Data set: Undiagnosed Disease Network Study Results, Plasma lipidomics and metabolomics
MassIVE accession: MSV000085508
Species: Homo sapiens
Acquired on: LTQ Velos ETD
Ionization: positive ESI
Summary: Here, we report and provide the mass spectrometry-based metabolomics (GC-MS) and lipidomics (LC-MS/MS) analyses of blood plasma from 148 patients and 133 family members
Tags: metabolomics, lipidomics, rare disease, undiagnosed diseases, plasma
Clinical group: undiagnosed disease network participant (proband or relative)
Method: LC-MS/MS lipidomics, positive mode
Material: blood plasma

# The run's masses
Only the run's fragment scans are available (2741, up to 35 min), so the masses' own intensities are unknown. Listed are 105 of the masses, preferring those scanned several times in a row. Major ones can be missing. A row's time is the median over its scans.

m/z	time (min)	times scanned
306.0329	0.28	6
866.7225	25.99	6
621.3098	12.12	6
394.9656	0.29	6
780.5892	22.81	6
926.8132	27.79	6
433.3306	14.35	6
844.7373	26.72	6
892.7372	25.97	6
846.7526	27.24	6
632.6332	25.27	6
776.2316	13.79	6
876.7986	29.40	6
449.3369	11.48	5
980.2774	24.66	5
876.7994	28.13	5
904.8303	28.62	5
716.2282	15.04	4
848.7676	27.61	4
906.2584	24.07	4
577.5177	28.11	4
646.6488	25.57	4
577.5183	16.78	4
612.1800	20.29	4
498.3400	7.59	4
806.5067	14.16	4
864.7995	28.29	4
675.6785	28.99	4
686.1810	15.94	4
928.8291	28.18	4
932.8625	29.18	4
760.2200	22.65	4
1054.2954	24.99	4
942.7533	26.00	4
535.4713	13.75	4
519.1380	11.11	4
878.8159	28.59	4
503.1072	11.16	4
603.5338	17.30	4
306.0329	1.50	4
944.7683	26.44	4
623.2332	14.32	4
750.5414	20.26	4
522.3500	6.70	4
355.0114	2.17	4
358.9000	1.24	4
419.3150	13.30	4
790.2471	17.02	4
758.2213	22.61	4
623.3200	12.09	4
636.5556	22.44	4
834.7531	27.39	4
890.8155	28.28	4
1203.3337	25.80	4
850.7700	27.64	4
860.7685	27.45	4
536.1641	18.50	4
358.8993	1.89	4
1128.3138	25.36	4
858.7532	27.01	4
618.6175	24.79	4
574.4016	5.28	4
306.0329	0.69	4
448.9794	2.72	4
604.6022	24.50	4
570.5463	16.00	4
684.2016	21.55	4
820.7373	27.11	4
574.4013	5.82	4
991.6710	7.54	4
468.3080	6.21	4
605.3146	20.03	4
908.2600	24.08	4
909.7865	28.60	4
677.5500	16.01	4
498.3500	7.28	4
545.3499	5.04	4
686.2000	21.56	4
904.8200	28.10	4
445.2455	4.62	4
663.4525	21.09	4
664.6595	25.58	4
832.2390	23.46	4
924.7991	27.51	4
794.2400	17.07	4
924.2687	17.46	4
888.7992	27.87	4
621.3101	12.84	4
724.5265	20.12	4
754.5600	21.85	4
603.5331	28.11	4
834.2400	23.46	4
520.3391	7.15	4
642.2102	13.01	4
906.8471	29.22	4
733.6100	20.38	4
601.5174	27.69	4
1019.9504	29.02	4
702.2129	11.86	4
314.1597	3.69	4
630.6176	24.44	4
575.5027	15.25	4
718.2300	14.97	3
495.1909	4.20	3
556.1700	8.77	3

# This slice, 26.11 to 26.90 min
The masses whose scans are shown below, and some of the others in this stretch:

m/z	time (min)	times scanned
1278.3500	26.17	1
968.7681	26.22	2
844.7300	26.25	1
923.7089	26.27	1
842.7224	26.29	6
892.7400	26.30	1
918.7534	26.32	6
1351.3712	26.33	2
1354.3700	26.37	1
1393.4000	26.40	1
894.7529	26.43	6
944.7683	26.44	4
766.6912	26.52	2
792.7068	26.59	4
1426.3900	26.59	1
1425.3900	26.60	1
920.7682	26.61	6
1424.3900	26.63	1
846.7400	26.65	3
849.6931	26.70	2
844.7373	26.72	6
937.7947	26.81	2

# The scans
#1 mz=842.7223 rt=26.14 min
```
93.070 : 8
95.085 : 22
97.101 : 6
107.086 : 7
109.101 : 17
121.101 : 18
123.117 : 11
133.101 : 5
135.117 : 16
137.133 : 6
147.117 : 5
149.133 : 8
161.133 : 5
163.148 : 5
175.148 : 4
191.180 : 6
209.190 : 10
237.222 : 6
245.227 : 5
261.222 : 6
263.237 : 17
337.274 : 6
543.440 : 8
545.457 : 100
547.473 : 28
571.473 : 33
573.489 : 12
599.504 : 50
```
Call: Lipid: TG 50:5 (C53H92O6, [M+NH4]+). Only the total of carbons and double bonds is known.
Assigned peaks:
- 599.504 C39H67O4+
- 573.489 C37H65O4+
- 571.473 C37H63O4+
- 547.473 C35H63O4+
- 545.457 C35H61O4+
- 543.440 C35H59O4+
- 337.274 C21H37O3+
- 263.237 C18H31O+
- 261.222 C18H29O+
- 245.227 C18H29+
- 237.222 C16H29O+
- 209.190 C14H25O+
- 191.180 C14H23+
- 175.148 C13H19+
- 163.148 C12H19+
- 161.133 C12H17+
- 149.133 C11H17+
- 147.117 C11H15+
- 137.133 C10H17+
- 135.117 C10H15+
- 133.101 C10H13+
- 123.117 C9H15+
- 121.101 C9H13+
- 109.101 C8H13+
- 107.086 C8H11+
- 97.101 C7H13+
- 95.085 C7H11+
- 93.070 C7H9+

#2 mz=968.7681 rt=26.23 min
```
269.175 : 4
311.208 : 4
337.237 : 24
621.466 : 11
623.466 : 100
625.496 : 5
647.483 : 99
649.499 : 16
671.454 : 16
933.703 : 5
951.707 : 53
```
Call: Tentative composition C63H102NO6+.
Assigned peaks:
- 671.454 C43H61NO5+•
- 649.499 C46H65O2+
- 625.496 C44H65O2+
- 623.466 C40H63O5+
- 621.466 C44H61O2+
- 337.237 C20H33O4+

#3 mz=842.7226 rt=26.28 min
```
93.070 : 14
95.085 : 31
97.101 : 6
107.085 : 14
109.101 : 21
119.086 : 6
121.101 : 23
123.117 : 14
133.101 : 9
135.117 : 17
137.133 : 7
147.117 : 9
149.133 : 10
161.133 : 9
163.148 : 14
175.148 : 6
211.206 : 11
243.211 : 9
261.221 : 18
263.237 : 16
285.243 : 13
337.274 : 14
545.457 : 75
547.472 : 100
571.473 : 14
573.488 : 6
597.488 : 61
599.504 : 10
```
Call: Level 3: TG 50:5 | C53H92O6 | [M+NH4]+. Only the total of carbons and double bonds is known.
Assigned peaks:
- 599.504 C39H67O4+
- 597.488 C39H65O4+
- 573.488 C37H65O4+
- 571.473 C37H63O4+
- 547.472 C35H63O4+
- 545.457 C35H61O4+
- 337.274 C21H37O3+
- 285.243 C17H33O3+
- 263.237 C18H31O+
- 261.221 C18H29O+
- 243.211 C18H27+
- 211.206 C14H27O+
- 175.148 C13H19+
- 163.148 C12H19+
- 161.133 C12H17+
- 149.133 C11H17+
- 147.117 C11H15+
- 137.133 C10H17+
- 135.117 C10H15+
- 133.101 C10H13+
- 123.117 C9H15+
- 121.101 C9H13+
- 119.086 C9H11+
- 109.101 C8H13+
- 107.085 C8H11+
- 97.101 C7H13+
- 95.085 C7H11+
- 93.070 C7H9+

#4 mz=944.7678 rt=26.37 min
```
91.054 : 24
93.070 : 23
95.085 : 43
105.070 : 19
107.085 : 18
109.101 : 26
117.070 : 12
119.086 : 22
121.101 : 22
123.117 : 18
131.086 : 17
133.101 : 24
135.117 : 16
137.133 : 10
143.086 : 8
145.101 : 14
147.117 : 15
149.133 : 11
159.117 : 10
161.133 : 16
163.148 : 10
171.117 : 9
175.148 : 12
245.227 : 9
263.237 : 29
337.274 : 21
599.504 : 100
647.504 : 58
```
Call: Level 3: TG 58:10 | C61H98O6 | [M+NH4]+. Sum composition; the individual chains are not resolved.
Assigned peaks:
- 647.504 C43H67O4+
- 599.504 C39H67O4+
- 337.274 C21H37O3+
- 263.237 C18H31O+
- 245.227 C18H29+
- 175.148 C13H19+
- 171.117 C13H15+
- 163.148 C12H19+
- 161.133 C12H17+
- 159.117 C12H15+
- 149.133 C11H17+
- 147.117 C11H15+
- 145.101 C11H13+
- 143.086 C11H11+
- 137.133 C10H17+
- 135.117 C10H15+
- 133.101 C10H13+
- 131.086 C10H11+
- 123.117 C9H15+
- 121.101 C9H13+
- 119.086 C9H11+
- 117.070 C9H9+
- 109.101 C8H13+
- 107.085 C8H11+
- 105.070 C8H9+
- 95.085 C7H11+
- 93.070 C7H9+
- 91.054 C7H7+

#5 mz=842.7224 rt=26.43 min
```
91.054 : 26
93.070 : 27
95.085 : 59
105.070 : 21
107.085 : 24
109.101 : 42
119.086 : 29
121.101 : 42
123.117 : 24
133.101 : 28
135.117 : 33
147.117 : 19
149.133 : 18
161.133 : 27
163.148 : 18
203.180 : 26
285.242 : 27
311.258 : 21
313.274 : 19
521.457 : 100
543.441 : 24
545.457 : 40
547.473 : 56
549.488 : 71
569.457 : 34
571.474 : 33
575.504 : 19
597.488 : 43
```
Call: Level 3: TG 50:5 | C53H92O6 | [M+NH4]+. Sum composition; the individual chains are not resolved.
Assigned peaks:
- 597.488 C39H65O4+
- 575.504 C37H67O4+
- 571.474 C37H63O4+
- 569.457 C37H61O4+
- 549.488 C35H65O4+
- 547.473 C35H63O4+
- 545.457 C35H61O4+
- 543.441 C35H59O4+
- 521.457 C33H61O4+
- 313.274 C19H37O3+
- 311.258 C19H35O3+
- 285.242 C17H33O3+
- 203.180 C15H23+
- 163.148 C12H19+
- 161.133 C12H17+
- 149.133 C11H17+
- 147.117 C11H15+
- 135.117 C10H15+
- 133.101 C10H13+
- 123.117 C9H15+
- 121.101 C9H13+
- 119.086 C9H11+
- 109.101 C8H13+
- 107.085 C8H11+
- 105.070 C8H9+
- 95.085 C7H11+
- 93.070 C7H9+
- 91.054 C7H7+

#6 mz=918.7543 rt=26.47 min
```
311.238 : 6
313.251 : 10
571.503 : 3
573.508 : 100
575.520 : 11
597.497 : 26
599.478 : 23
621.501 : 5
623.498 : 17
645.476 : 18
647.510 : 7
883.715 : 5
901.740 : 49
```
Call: The ion is C59H100NO6+.
Assigned peaks:
- 883.715 C59H95O5+
- 645.476 C42H63NO4+•
- 575.520 C41H67O+
- 573.508 C34H69O6+
- 313.251 C22H33O+
- 311.238 C22H31O+

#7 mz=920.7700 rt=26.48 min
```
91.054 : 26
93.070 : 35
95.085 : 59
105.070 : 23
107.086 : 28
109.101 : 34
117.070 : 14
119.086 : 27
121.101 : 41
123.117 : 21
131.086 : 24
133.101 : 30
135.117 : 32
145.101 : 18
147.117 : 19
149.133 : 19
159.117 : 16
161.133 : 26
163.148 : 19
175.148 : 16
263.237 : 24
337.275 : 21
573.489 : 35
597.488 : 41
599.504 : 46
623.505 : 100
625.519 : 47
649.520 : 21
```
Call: triacylglycerol; TG 56:8; C59H98O6; [M+NH4]+.
Assigned peaks:
- 649.520 C43H69O4+
- 625.519 C41H69O4+
- 623.505 C41H67O4+
- 599.504 C39H67O4+
- 597.488 C39H65O4+
- 573.489 C37H65O4+
- 337.275 C21H37O3+
- 263.237 C18H31O+
- 175.148 C13H19+
- 163.148 C12H19+
- 161.133 C12H17+
- 159.117 C12H15+
- 149.133 C11H17+
- 147.117 C11H15+
- 145.101 C11H13+
- 135.117 C10H15+
- 133.101 C10H13+
- 131.086 C10H11+
- 123.117 C9H15+
- 121.101 C9H13+
- 119.086 C9H11+
- 117.070 C9H9+
- 109.101 C8H13+
- 107.086 C8H11+
- 105.070 C8H9+
- 95.085 C7H11+
- 93.070 C7H9+
- 91.054 C7H7+

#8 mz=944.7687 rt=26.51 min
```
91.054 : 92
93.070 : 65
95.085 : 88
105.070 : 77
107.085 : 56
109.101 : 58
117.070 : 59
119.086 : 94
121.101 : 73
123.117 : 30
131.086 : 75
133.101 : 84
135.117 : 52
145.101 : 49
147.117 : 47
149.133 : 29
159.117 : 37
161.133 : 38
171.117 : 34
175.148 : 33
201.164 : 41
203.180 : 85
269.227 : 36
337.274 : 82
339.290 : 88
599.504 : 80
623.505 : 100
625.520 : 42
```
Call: Lipid: TG 58:10 (C61H98O6, [M+NH4]+).
Assigned peaks:
- 625.520 C41H69O4+
- 623.505 C41H67O4+
- 599.504 C39H67O4+
- 339.290 C21H39O3+
- 337.274 C21H37O3+
- 269.227 C20H29+
- 203.180 C15H23+
- 201.164 C15H21+
- 175.148 C13H19+
- 171.117 C13H15+
- 161.133 C12H17+
- 159.117 C12H15+
- 149.133 C11H17+
- 147.117 C11H15+
- 145.101 C11H13+
- 135.117 C10H15+
- 133.101 C10H13+
- 131.086 C10H11+
- 123.117 C9H15+
- 121.101 C9H13+
- 119.086 C9H11+
- 117.070 C9H9+
- 109.101 C8H13+
- 107.085 C8H11+
- 105.070 C8H9+
- 95.085 C7H11+
- 93.070 C7H9+
- 91.054 C7H7+

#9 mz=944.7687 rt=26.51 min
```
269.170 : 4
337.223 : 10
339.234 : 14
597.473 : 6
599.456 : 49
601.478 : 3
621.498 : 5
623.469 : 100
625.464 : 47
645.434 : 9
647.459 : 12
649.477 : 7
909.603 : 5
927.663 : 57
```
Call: Tentative composition C61H102NO6+.
Assigned peaks:
- 623.469 C40H63O5+
- 599.456 C37H61NO5+•

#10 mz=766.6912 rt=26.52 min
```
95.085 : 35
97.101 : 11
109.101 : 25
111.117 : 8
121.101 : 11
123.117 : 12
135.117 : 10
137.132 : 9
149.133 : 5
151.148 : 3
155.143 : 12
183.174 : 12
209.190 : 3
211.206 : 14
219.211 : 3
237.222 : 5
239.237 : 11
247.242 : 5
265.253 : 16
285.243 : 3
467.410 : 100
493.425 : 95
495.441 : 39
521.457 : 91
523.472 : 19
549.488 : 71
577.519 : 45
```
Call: triacylglycerol; TG 44:1; C47H88O6; [M+NH4]+.
Assigned peaks:
- 577.519 C37H69O4+
- 549.488 C35H65O4+
- 523.472 C33H63O4+
- 521.457 C33H61O4+
- 495.441 C31H59O4+
- 493.425 C31H57O4+
- 467.410 C29H55O4+
- 265.253 C18H33O+
- 247.242 C18H31+
- 239.237 C16H31O+
- 237.222 C16H29O+
- 211.206 C14H27O+
- 183.174 C12H23O+
- 155.143 C10H19O+
- 149.133 C11H17+
- 137.132 C10H17+
- 135.117 C10H15+
- 123.117 C9H15+
- 121.101 C9H13+
- 111.117 C8H15+
- 109.101 C8H13+
- 97.101 C7H13+
- 95.085 C7H11+

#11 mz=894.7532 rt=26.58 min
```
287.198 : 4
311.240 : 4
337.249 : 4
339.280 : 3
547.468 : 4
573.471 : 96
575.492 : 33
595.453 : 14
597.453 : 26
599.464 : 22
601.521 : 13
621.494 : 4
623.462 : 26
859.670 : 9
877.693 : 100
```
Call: Tentative composition C57H100NO6+.

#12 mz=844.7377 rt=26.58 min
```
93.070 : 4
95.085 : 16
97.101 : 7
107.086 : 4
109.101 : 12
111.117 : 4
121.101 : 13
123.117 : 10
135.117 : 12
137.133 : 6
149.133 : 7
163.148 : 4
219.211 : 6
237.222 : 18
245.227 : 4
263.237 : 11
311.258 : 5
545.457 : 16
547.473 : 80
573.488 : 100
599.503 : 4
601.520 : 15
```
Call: [M+NH4]+ of TG 50:4, C53H94O6 (rule-based lipid annotation). Sum composition; the individual chains are not resolved.
Assigned peaks:
- 601.520 C39H69O4+
- 573.488 C37H65O4+
- 547.473 C35H63O4+
- 545.457 C35H61O4+
- 311.258 C19H35O3+
- 263.237 C18H31O+
- 237.222 C16H29O+
- 219.211 C16H27+
- 149.133 C11H17+
- 137.133 C10H17+
- 135.117 C10H15+
- 123.117 C9H15+
- 121.101 C9H13+
- 109.101 C8H13+
- 107.086 C8H11+
- 97.101 C7H13+
- 95.085 C7H11+
- 93.070 C7H9+

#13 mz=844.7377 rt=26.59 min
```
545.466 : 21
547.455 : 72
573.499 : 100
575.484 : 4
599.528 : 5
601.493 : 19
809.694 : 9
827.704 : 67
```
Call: The ion is C53H98NO6+. A better scan would help confirm this.

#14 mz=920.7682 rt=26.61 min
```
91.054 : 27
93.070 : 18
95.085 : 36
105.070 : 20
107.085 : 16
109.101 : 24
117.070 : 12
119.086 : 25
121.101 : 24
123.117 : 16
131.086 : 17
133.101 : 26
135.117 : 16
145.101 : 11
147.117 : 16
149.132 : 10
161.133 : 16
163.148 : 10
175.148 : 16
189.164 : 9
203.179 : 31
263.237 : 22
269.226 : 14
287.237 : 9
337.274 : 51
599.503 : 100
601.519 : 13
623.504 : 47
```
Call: triacylglycerol; TG 56:8; C59H98O6; [M+NH4]+. Only the total of carbons and double bonds is known.
Assigned peaks:
- 623.504 C41H67O4+
- 601.519 C39H69O4+
- 599.503 C39H67O4+
- 337.274 C21H37O3+
- 287.237 C20H31O+
- 269.226 C20H29+
- 263.237 C18H31O+
- 203.179 C15H23+
- 189.164 C14H21+
- 175.148 C13H19+
- 163.148 C12H19+
- 161.133 C12H17+
- 149.132 C11H17+
- 147.117 C11H15+
- 145.101 C11H13+
- 135.117 C10H15+
- 133.101 C10H13+
- 131.086 C10H11+
- 123.117 C9H15+
- 121.101 C9H13+
- 119.086 C9H11+
- 117.070 C9H9+
- 109.101 C8H13+
- 107.085 C8H11+
- 105.070 C8H9+
- 95.085 C7H11+
- 93.070 C7H9+
- 91.054 C7H7+

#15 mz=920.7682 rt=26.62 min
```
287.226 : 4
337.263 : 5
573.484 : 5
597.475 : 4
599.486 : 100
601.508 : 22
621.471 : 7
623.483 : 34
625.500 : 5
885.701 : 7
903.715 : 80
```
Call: Tentative composition C59H102NO6+.

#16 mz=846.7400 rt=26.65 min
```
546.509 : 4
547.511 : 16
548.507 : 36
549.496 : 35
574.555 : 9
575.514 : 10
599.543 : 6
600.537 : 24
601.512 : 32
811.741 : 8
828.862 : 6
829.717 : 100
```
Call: Tentative composition C53H98NO6+. The selected precursor is its M+2 isotope peak.

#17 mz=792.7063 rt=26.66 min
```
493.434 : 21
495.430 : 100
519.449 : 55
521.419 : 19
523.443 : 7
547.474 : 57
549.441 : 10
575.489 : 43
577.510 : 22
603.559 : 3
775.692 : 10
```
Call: The ion is C49H94NO6+.
Assigned peaks:
- 575.489 C36H65NO4+•
- 547.474 C35H63O4+
- 521.419 C32H57O5+

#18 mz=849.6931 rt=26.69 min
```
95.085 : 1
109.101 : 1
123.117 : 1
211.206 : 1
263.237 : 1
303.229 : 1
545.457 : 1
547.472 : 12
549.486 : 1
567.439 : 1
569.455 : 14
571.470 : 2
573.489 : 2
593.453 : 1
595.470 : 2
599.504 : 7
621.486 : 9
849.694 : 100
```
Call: Elutes with scan 12, and together they fit one molecule, C53H94O6, as [M+NH4]+ there and [M+Na]+ here. The ion is then C53H94NaO6+.
Assigned peaks:
- 849.694 precursor
- 621.486 C39H66NaO4+
- 593.453 C37H62NaO4+
- 573.489 C37H65O4+
- 545.457 C35H61O4+
- 303.229 C18H32NaO2+
- 263.237 C18H31O+
- 211.206 C14H27O+
- 123.117 C9H15+
- 109.101 C8H13+
- 95.085 C7H11+

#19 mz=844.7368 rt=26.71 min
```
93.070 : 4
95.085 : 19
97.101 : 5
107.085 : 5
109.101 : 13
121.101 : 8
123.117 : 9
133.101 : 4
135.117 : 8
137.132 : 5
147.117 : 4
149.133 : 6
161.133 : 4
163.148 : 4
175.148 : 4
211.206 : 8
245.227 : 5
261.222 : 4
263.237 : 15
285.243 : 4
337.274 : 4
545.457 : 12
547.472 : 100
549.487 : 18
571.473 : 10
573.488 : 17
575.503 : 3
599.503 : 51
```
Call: Level 3: TG 50:4 | C53H94O6 | [M+NH4]+. Sum composition; the individual chains are not resolved.
Assigned peaks:
- 599.503 C39H67O4+
- 573.488 C37H65O4+
- 571.473 C37H63O4+
- 549.487 C35H65O4+
- 547.472 C35H63O4+
- 545.457 C35H61O4+
- 263.237 C18H31O+
- 261.222 C18H29O+
- 245.227 C18H29+
- 211.206 C14H27O+
- 163.148 C12H19+
- 161.133 C12H17+
- 149.133 C11H17+
- 137.132 C10H17+
- 135.117 C10H15+
- 123.117 C9H15+
- 121.101 C9H13+
- 109.101 C8H13+
- 107.085 C8H11+
- 97.101 C7H13+
- 95.085 C7H11+
- 93.070 C7H9+

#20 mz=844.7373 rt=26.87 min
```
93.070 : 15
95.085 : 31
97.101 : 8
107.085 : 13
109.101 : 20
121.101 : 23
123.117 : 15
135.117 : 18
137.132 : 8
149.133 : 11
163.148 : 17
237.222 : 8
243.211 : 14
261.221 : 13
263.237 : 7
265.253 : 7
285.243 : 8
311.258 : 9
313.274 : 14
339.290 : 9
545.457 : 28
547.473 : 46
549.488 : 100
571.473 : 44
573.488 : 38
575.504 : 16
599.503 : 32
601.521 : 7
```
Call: Lipid: TG 50:4 (C53H94O6, [M+NH4]+).
Assigned peaks:
- 601.521 C39H69O4+
- 599.503 C39H67O4+
- 575.504 C37H67O4+
- 573.488 C37H65O4+
- 571.473 C37H63O4+
- 549.488 C35H65O4+
- 547.473 C35H63O4+
- 545.457 C35H61O4+
- 339.290 C21H39O3+
- 313.274 C19H37O3+
- 311.258 C19H35O3+
- 285.243 C17H33O3+
- 265.253 C18H33O+
- 263.237 C18H31O+
- 261.221 C18H29O+
- 243.211 C18H27+
- 237.222 C16H29O+
- 163.148 C12H19+
- 149.133 C11H17+
- 137.132 C10H17+
- 135.117 C10H15+
- 123.117 C9H15+
- 121.101 C9H13+
- 109.101 C8H13+
- 107.085 C8H11+
- 97.101 C7H13+
- 95.085 C7H11+
- 93.070 C7H9+

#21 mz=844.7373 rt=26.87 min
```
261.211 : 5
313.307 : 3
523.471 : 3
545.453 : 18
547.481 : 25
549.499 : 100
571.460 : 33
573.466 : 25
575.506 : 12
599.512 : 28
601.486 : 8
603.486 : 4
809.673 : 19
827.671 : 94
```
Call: The ion is C53H98NO6+.

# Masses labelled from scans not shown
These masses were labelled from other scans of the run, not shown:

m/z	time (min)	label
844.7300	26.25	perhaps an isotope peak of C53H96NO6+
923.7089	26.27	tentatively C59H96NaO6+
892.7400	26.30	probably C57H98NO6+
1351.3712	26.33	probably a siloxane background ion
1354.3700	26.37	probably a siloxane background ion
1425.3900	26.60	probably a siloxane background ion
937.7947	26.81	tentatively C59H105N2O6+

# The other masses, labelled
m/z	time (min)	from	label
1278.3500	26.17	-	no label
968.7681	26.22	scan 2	tentatively C63H102NO6+
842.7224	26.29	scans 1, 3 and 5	TG 50:5, C53H92O6 [M+NH4]+
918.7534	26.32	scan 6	C59H100NO6+
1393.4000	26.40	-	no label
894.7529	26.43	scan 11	tentatively C57H100NO6+
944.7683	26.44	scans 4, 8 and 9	TG 58:10, C61H98O6 [M+NH4]+
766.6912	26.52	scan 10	TG 44:1, C47H88O6 [M+NH4]+
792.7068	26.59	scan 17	C49H94NO6+
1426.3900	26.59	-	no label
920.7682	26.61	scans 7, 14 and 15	TG 56:8, C59H98O6 [M+NH4]+
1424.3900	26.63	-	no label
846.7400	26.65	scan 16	perhaps an isotope peak of C53H98NO6+
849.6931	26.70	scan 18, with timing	probably [M+Na]+ of the molecule that gives 844.7373 (TG 50:4)
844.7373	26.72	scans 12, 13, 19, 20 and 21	TG 50:4, C53H94O6 [M+NH4]+

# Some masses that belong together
- At 26.72 min, 2 masses probably come from one molecule, TG 50:4 (C53H94O6): 844.7373 [M+NH4]+ and 849.6931 [M+Na]+.